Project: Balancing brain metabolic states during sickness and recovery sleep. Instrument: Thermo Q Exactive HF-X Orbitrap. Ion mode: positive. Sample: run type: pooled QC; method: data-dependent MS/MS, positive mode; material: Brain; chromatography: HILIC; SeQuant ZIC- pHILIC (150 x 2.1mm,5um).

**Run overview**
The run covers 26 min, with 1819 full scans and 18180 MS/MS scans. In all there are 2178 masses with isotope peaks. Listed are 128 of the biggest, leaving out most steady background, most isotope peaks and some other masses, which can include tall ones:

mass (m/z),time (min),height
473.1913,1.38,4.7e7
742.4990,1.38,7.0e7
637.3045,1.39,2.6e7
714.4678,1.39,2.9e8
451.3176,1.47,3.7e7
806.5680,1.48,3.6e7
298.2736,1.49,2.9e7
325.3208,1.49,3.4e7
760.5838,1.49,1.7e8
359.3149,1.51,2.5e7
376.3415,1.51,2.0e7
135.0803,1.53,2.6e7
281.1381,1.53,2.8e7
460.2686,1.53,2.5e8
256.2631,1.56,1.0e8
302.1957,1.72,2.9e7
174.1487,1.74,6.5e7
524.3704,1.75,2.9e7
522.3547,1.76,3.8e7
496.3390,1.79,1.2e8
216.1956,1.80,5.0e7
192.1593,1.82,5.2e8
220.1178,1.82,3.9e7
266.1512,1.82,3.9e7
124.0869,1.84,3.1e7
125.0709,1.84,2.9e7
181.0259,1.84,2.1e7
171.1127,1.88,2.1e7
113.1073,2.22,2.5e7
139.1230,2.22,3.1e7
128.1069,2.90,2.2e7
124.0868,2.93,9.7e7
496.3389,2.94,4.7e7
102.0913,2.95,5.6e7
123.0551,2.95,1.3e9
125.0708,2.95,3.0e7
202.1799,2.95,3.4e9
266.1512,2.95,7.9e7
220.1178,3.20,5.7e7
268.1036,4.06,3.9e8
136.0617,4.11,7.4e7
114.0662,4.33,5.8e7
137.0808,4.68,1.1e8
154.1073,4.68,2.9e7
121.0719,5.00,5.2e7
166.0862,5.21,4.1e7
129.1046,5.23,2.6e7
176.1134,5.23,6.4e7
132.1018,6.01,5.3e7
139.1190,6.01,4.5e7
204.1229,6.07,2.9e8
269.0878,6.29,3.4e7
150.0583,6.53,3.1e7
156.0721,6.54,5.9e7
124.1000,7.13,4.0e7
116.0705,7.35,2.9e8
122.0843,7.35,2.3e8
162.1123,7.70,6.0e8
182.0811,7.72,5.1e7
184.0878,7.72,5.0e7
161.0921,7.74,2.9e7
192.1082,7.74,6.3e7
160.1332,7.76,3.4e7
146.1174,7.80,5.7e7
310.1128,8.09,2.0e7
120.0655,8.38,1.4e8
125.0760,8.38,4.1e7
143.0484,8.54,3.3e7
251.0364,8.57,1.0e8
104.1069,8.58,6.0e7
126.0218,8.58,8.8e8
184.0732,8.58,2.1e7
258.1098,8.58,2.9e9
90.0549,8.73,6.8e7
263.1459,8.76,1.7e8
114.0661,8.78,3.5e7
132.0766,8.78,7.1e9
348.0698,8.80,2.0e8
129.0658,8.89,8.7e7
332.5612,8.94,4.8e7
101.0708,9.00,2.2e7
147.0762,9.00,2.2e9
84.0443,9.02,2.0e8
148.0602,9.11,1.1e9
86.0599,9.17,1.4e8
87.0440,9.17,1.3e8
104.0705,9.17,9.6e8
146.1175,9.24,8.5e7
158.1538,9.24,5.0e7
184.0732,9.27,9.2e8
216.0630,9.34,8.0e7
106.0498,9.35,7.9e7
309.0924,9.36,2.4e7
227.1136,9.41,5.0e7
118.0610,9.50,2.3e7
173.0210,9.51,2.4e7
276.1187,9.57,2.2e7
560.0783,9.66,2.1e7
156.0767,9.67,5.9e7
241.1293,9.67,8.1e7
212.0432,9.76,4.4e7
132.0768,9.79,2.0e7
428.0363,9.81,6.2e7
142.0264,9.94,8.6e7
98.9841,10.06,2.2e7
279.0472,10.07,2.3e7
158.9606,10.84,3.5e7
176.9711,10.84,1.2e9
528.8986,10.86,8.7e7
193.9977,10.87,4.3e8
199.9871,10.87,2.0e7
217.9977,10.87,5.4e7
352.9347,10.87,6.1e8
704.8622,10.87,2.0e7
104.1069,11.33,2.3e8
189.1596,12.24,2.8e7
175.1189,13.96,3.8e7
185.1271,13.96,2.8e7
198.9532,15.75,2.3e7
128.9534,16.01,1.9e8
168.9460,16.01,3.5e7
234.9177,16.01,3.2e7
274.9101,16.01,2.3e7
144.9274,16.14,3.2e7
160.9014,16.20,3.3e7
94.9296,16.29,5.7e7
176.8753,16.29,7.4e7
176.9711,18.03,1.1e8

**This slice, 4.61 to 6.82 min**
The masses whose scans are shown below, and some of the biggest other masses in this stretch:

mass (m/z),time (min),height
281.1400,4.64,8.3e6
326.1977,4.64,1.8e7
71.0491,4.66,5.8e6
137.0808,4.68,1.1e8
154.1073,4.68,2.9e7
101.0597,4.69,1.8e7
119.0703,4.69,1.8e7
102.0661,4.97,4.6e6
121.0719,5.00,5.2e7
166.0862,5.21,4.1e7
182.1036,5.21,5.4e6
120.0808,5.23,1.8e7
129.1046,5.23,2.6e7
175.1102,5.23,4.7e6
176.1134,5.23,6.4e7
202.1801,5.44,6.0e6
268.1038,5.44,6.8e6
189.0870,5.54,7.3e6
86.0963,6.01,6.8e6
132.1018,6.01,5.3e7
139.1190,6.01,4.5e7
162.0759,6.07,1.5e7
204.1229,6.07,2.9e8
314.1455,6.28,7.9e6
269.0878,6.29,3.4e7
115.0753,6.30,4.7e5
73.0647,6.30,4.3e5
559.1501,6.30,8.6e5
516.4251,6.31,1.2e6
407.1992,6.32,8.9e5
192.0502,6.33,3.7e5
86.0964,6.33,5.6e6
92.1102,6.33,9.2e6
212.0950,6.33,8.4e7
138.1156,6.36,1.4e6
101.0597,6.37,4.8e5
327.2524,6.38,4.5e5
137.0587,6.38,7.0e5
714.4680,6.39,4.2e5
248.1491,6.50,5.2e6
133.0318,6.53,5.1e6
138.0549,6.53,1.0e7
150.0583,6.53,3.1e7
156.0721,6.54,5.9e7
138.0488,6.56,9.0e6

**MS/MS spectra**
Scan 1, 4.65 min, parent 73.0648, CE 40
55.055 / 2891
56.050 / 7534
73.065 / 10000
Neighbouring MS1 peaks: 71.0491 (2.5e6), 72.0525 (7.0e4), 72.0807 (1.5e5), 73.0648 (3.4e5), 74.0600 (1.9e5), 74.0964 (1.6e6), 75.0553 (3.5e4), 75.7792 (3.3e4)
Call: Ion C4H9O+, likely [M+H]+ of C4H8O; structure open.

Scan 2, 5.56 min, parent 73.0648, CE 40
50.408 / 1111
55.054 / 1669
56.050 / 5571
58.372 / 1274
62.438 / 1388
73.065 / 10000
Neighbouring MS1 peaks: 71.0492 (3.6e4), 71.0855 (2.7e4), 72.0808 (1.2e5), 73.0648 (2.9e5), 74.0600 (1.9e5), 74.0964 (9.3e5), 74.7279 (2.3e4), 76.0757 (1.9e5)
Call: Ion C4H9O+, likely [M+H]+ of C4H8O; structure open.

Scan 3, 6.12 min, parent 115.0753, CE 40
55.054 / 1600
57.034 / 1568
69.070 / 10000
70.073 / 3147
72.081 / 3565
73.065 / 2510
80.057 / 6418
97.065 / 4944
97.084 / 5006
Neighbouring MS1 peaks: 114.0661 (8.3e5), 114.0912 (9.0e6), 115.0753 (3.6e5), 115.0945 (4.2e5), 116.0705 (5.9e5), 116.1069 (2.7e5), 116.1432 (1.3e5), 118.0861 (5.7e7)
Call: Ion C6H11O2+, likely [M+H]+ of C6H10O2; structure open.
Candidates for C6H10O2 [M+H]+, with the chance of each: 26% Caprolactone, O=C1CCCCCO1 | 4% Hexane-2,5-dione, CC(=O)CCC(C)=O | 4% Gamma-Caprolactone, CCC1CCC(=O)O1 | 4% 3,4-hexanedione, CCC(=O)C(=O)CC | 62% none of these
Peak formulas, by exact mass: 55.054 = C4H7+ (loss of C2H4O2) | 57.034 = C3H5O+ (loss of C3H6O) | 69.070 = C5H9+ (loss of CH2O2) | 73.065 = C4H9O+ (loss of C2H2O) | 97.065 = C6H9O+ (loss of H2O)

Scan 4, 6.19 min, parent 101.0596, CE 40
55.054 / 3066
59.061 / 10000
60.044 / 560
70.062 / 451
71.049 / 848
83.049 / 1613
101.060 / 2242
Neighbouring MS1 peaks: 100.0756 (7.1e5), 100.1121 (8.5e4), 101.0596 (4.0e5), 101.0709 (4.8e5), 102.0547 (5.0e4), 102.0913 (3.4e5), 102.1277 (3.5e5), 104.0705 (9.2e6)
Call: Composition C5H9O2+; not identified further. A better scan would help confirm this. The spectrum may be mixed.

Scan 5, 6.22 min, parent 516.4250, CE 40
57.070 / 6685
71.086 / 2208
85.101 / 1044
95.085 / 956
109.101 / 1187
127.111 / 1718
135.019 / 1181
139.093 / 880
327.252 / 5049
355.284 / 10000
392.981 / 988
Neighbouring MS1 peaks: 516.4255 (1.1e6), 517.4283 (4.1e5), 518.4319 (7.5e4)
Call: Ion C29H58NO6+, likely [M+NH4]+ of C29H54O6; structure open. Likely class: Glycerolipids.
Peak formulas, by exact mass: 57.070 = C4H9+ | 71.086 = C5H11+ | 85.101 = C6H13+ | 95.085 = C7H11+ | 109.101 = C8H13+ | 127.111 = C8H15O+ | 327.252 = C19H35O4+ | 355.284 = C21H39O4+

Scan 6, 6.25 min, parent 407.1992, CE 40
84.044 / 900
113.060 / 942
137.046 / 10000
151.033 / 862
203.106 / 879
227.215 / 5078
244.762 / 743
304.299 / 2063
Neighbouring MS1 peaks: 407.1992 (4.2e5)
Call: By mass alone: 137.046 C5H5N4O+, 113.060 C6H9O2+, 84.044 C4H6NO+. No formula scored well. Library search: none.

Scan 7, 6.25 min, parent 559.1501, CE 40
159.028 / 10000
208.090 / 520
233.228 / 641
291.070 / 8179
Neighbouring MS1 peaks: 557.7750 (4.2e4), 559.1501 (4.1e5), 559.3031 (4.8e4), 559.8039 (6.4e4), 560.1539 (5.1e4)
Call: Composition C20H24N8NaO10+; not identified further. Another ion of the same compound would help confirm this.

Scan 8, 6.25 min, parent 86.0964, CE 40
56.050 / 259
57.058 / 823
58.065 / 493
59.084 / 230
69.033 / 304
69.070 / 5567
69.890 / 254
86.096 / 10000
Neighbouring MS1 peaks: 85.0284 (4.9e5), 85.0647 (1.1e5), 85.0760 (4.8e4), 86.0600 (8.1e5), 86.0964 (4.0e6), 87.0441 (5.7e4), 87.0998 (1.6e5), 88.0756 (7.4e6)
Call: Composition C5H12N+; not identified further. May be an in-source fragment.
Peak formulas, by exact mass: 56.050 = C3H6N+ (loss of C2H6) | 58.065 = C3H8N+ (loss of C2H4) | 69.070 = C5H9+ (loss of NH3) | 86.096 = C5H12N+ (precursor)

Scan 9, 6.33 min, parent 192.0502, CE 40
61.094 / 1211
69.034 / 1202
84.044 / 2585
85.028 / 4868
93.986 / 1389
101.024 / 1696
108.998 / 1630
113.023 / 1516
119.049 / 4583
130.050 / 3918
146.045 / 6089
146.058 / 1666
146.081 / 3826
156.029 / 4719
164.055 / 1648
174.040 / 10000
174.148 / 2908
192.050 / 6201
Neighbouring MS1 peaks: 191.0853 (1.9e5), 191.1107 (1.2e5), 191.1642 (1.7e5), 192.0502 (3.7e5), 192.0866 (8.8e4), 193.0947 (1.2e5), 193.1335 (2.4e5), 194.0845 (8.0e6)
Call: Composition C6H10NO6+; not identified further.
Peak formulas, by exact mass: 69.034 = C4H5O+ | 84.044 = C4H6NO+ | 85.028 = C4H5O2+ | 101.024 = C4H5O3+ (loss of C2H5NO3) | 113.023 = C5H5O3+ (loss of CH5NO3) | 130.050 = C5H8NO3+ (loss of CH2O3) | 146.045 = C5H8NO4+ (loss of CH2O2) | 156.029 = C6H6NO4+ (loss of 2 H2O) | 164.055 = C5H10NO5+ (loss of CO) | 174.040 = C6H8NO5+ (loss of H2O) | 192.050 = C6H10NO6+ (precursor)

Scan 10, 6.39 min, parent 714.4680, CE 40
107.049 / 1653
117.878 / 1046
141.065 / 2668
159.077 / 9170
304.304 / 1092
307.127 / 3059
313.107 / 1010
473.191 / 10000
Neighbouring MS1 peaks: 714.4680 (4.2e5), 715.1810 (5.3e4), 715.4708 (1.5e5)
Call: [M+NH4]+ of C40H60N2O8, probably Antioxidant 697, CC(C)(C)c1cc(CCC(=O)OCCNC(=O)C(=O)NCCOC(=O)CCc2cc(C(C)(C)C)c(O)c(C(C)(C)C)c2)cc(C(C)(C)C)c1O. Likely class: Carboxylic acids and derivatives.
Candidates for C40H60N2O8 [M+NH4]+, with the chance of each: 85% Antioxidant 697, CC(C)(C)c1cc(CCC(=O)OCCNC(=O)C(=O)NCCOC(=O)CCc2cc(C(C)(C)C)c(O)c(C(C)(C)C)c2)cc(C(C)(C)C)c1O | 15% none of these
Peak formulas, by exact mass: 107.049 = C7H7O+ hydroxybenzyl | 141.065 = C6H9N2O2+ | 159.077 = C6H11N2O3+ | 313.107 = C18H17O5+ | 473.191 = C24H29N2O8+

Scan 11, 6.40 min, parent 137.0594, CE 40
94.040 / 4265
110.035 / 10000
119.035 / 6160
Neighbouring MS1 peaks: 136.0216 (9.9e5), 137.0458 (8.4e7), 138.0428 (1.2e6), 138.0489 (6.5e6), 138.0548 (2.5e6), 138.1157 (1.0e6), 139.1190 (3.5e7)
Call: Ion C8H9O2+, likely [M+H]+ of C8H8O2; structure open. The spectrum may be mixed.

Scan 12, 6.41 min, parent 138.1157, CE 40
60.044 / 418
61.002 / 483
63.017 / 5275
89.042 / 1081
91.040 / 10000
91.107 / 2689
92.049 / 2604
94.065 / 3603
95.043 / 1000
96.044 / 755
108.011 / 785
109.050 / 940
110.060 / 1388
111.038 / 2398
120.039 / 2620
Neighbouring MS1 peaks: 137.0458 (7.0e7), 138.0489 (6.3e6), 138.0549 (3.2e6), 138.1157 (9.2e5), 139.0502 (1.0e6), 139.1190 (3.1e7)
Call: By mass alone: 94.065 C6H8N+. No formula scored well. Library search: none. The spectrum may be mixed.

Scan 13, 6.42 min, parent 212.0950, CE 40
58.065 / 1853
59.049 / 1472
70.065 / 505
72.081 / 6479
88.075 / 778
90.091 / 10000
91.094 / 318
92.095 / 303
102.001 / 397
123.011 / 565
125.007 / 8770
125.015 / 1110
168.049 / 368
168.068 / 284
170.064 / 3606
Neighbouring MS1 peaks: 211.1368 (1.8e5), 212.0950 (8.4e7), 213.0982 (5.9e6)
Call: Ion C7H18NO4S+, likely [M+H]+ of C7H17NO4S; structure open. Likely class: Organic sulfonic acids and derivatives.
Candidates for C7H17NO4S [M+H]+, with the chance of each: 34% C[N+](C)(CCO)CCCS(=O)(=O)[O-] | 4% CCN(CCO)CCCS(=O)(=O)O (in silico) | 62% none of these
Peak formulas, by exact mass: 58.065 = C3H8N+ | 59.049 = C3H7O+ | 70.065 = C4H8N+ | 72.081 = C4H10N+ | 88.075 = C4H10NO+ | 90.091 = C4H12NO+ | 123.011 = C3H7O3S+ (loss of C4H11NO)

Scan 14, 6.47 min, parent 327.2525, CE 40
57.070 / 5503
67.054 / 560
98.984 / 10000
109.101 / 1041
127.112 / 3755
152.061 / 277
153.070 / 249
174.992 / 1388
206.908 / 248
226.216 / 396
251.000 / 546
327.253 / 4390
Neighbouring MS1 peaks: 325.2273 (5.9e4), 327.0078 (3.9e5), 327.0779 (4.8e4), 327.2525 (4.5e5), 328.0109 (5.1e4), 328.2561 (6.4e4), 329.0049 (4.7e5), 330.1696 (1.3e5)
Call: Composition C19H35O4+; not identified further. May be an in-source fragment.

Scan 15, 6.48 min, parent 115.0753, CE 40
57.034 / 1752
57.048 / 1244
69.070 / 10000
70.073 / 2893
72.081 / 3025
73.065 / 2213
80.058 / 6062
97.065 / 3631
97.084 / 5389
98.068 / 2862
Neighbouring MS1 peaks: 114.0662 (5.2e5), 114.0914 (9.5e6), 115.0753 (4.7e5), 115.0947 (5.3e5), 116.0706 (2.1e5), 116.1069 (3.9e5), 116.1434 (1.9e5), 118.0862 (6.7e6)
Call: Ion C6H11O2+, likely [M+H]+ of C6H10O2; structure open. The spectrum may be mixed.

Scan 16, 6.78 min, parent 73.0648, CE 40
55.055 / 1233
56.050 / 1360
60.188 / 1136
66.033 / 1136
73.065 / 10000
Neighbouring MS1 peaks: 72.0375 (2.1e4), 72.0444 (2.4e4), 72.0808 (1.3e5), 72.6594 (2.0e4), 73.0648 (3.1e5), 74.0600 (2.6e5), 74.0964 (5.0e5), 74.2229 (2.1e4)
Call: Ion C4H9O+, likely [M+H]+ of C4H8O; structure open.

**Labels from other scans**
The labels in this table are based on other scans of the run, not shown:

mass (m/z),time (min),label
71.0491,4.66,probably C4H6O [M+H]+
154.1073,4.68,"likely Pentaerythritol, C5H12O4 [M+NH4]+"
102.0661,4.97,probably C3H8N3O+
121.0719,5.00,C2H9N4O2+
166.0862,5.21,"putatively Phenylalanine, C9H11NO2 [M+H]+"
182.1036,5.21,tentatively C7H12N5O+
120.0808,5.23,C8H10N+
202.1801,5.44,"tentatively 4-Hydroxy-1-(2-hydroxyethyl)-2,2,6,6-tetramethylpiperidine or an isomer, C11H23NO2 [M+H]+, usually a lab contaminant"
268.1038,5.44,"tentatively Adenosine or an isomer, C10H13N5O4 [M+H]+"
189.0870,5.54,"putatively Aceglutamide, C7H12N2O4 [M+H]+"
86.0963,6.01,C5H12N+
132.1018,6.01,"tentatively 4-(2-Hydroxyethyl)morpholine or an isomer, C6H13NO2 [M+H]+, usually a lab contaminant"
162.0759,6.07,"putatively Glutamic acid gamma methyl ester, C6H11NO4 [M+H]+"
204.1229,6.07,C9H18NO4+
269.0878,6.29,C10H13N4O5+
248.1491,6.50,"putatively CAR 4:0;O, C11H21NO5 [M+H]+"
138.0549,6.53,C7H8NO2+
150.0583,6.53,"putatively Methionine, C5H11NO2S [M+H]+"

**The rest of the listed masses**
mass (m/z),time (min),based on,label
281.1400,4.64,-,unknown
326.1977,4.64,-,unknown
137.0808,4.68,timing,probably [M+H]+ of the molecule that gives 154.1073 (likely Pentaerythritol)
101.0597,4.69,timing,probably [M+H-2H2O]+ of the molecule that gives 154.1073 (likely Pentaerythritol)
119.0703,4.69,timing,probably [M+H-H2O]+ of the molecule that gives 154.1073 (likely Pentaerythritol)
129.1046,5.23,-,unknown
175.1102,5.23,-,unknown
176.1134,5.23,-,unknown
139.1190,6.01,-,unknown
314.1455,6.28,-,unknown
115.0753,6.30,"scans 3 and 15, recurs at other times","probably C6H10O2 [M+H]+ (perhaps background, or a peak's tail)"
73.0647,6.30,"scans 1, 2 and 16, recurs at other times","probably C4H8O [M+H]+ (perhaps background, or a peak's tail)"
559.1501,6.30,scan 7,probably C20H24N8NaO10+
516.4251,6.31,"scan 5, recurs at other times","probably C29H54O6 [M+NH4]+ (perhaps background, or a peak's tail)"
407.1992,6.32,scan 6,unknown
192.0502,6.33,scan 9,C6H10NO6+
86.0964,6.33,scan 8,C5H12N+
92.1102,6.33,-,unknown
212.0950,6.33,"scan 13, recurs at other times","probably C7H17NO4S [M+H]+ (perhaps background, or a peak's tail)"
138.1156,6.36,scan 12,unknown
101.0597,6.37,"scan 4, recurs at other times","probably C5H9O2+ (the spectrum may be mixed) (perhaps background, or a peak's tail)"
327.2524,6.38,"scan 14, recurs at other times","probably C19H35O4+ (perhaps background, or a peak's tail)"
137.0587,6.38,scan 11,probably C8H8O2 [M+H]+ (the spectrum may be mixed)
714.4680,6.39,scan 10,"likely Antioxidant 697, C40H60N2O8 [M+NH4]+, usually a lab contaminant"
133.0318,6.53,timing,probably [M+H-NH3]+ of the molecule that gives 150.0583 (putatively Methionine)
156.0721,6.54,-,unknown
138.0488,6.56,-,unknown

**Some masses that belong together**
- At 4.68 min, 4 masses probably come from one molecule, likely Pentaerythritol (C5H12O4): 154.1073 [M+NH4]+, 137.0808 [M+H]+, 119.0703 [M+H-H2O]+ and 101.0597 [M+H-2H2O]+.
- At 6.53 min, 2 masses probably come from one molecule, putatively Methionine (C5H11NO2S): 150.0583 [M+H]+ and 133.0318 [M+H-NH3]+.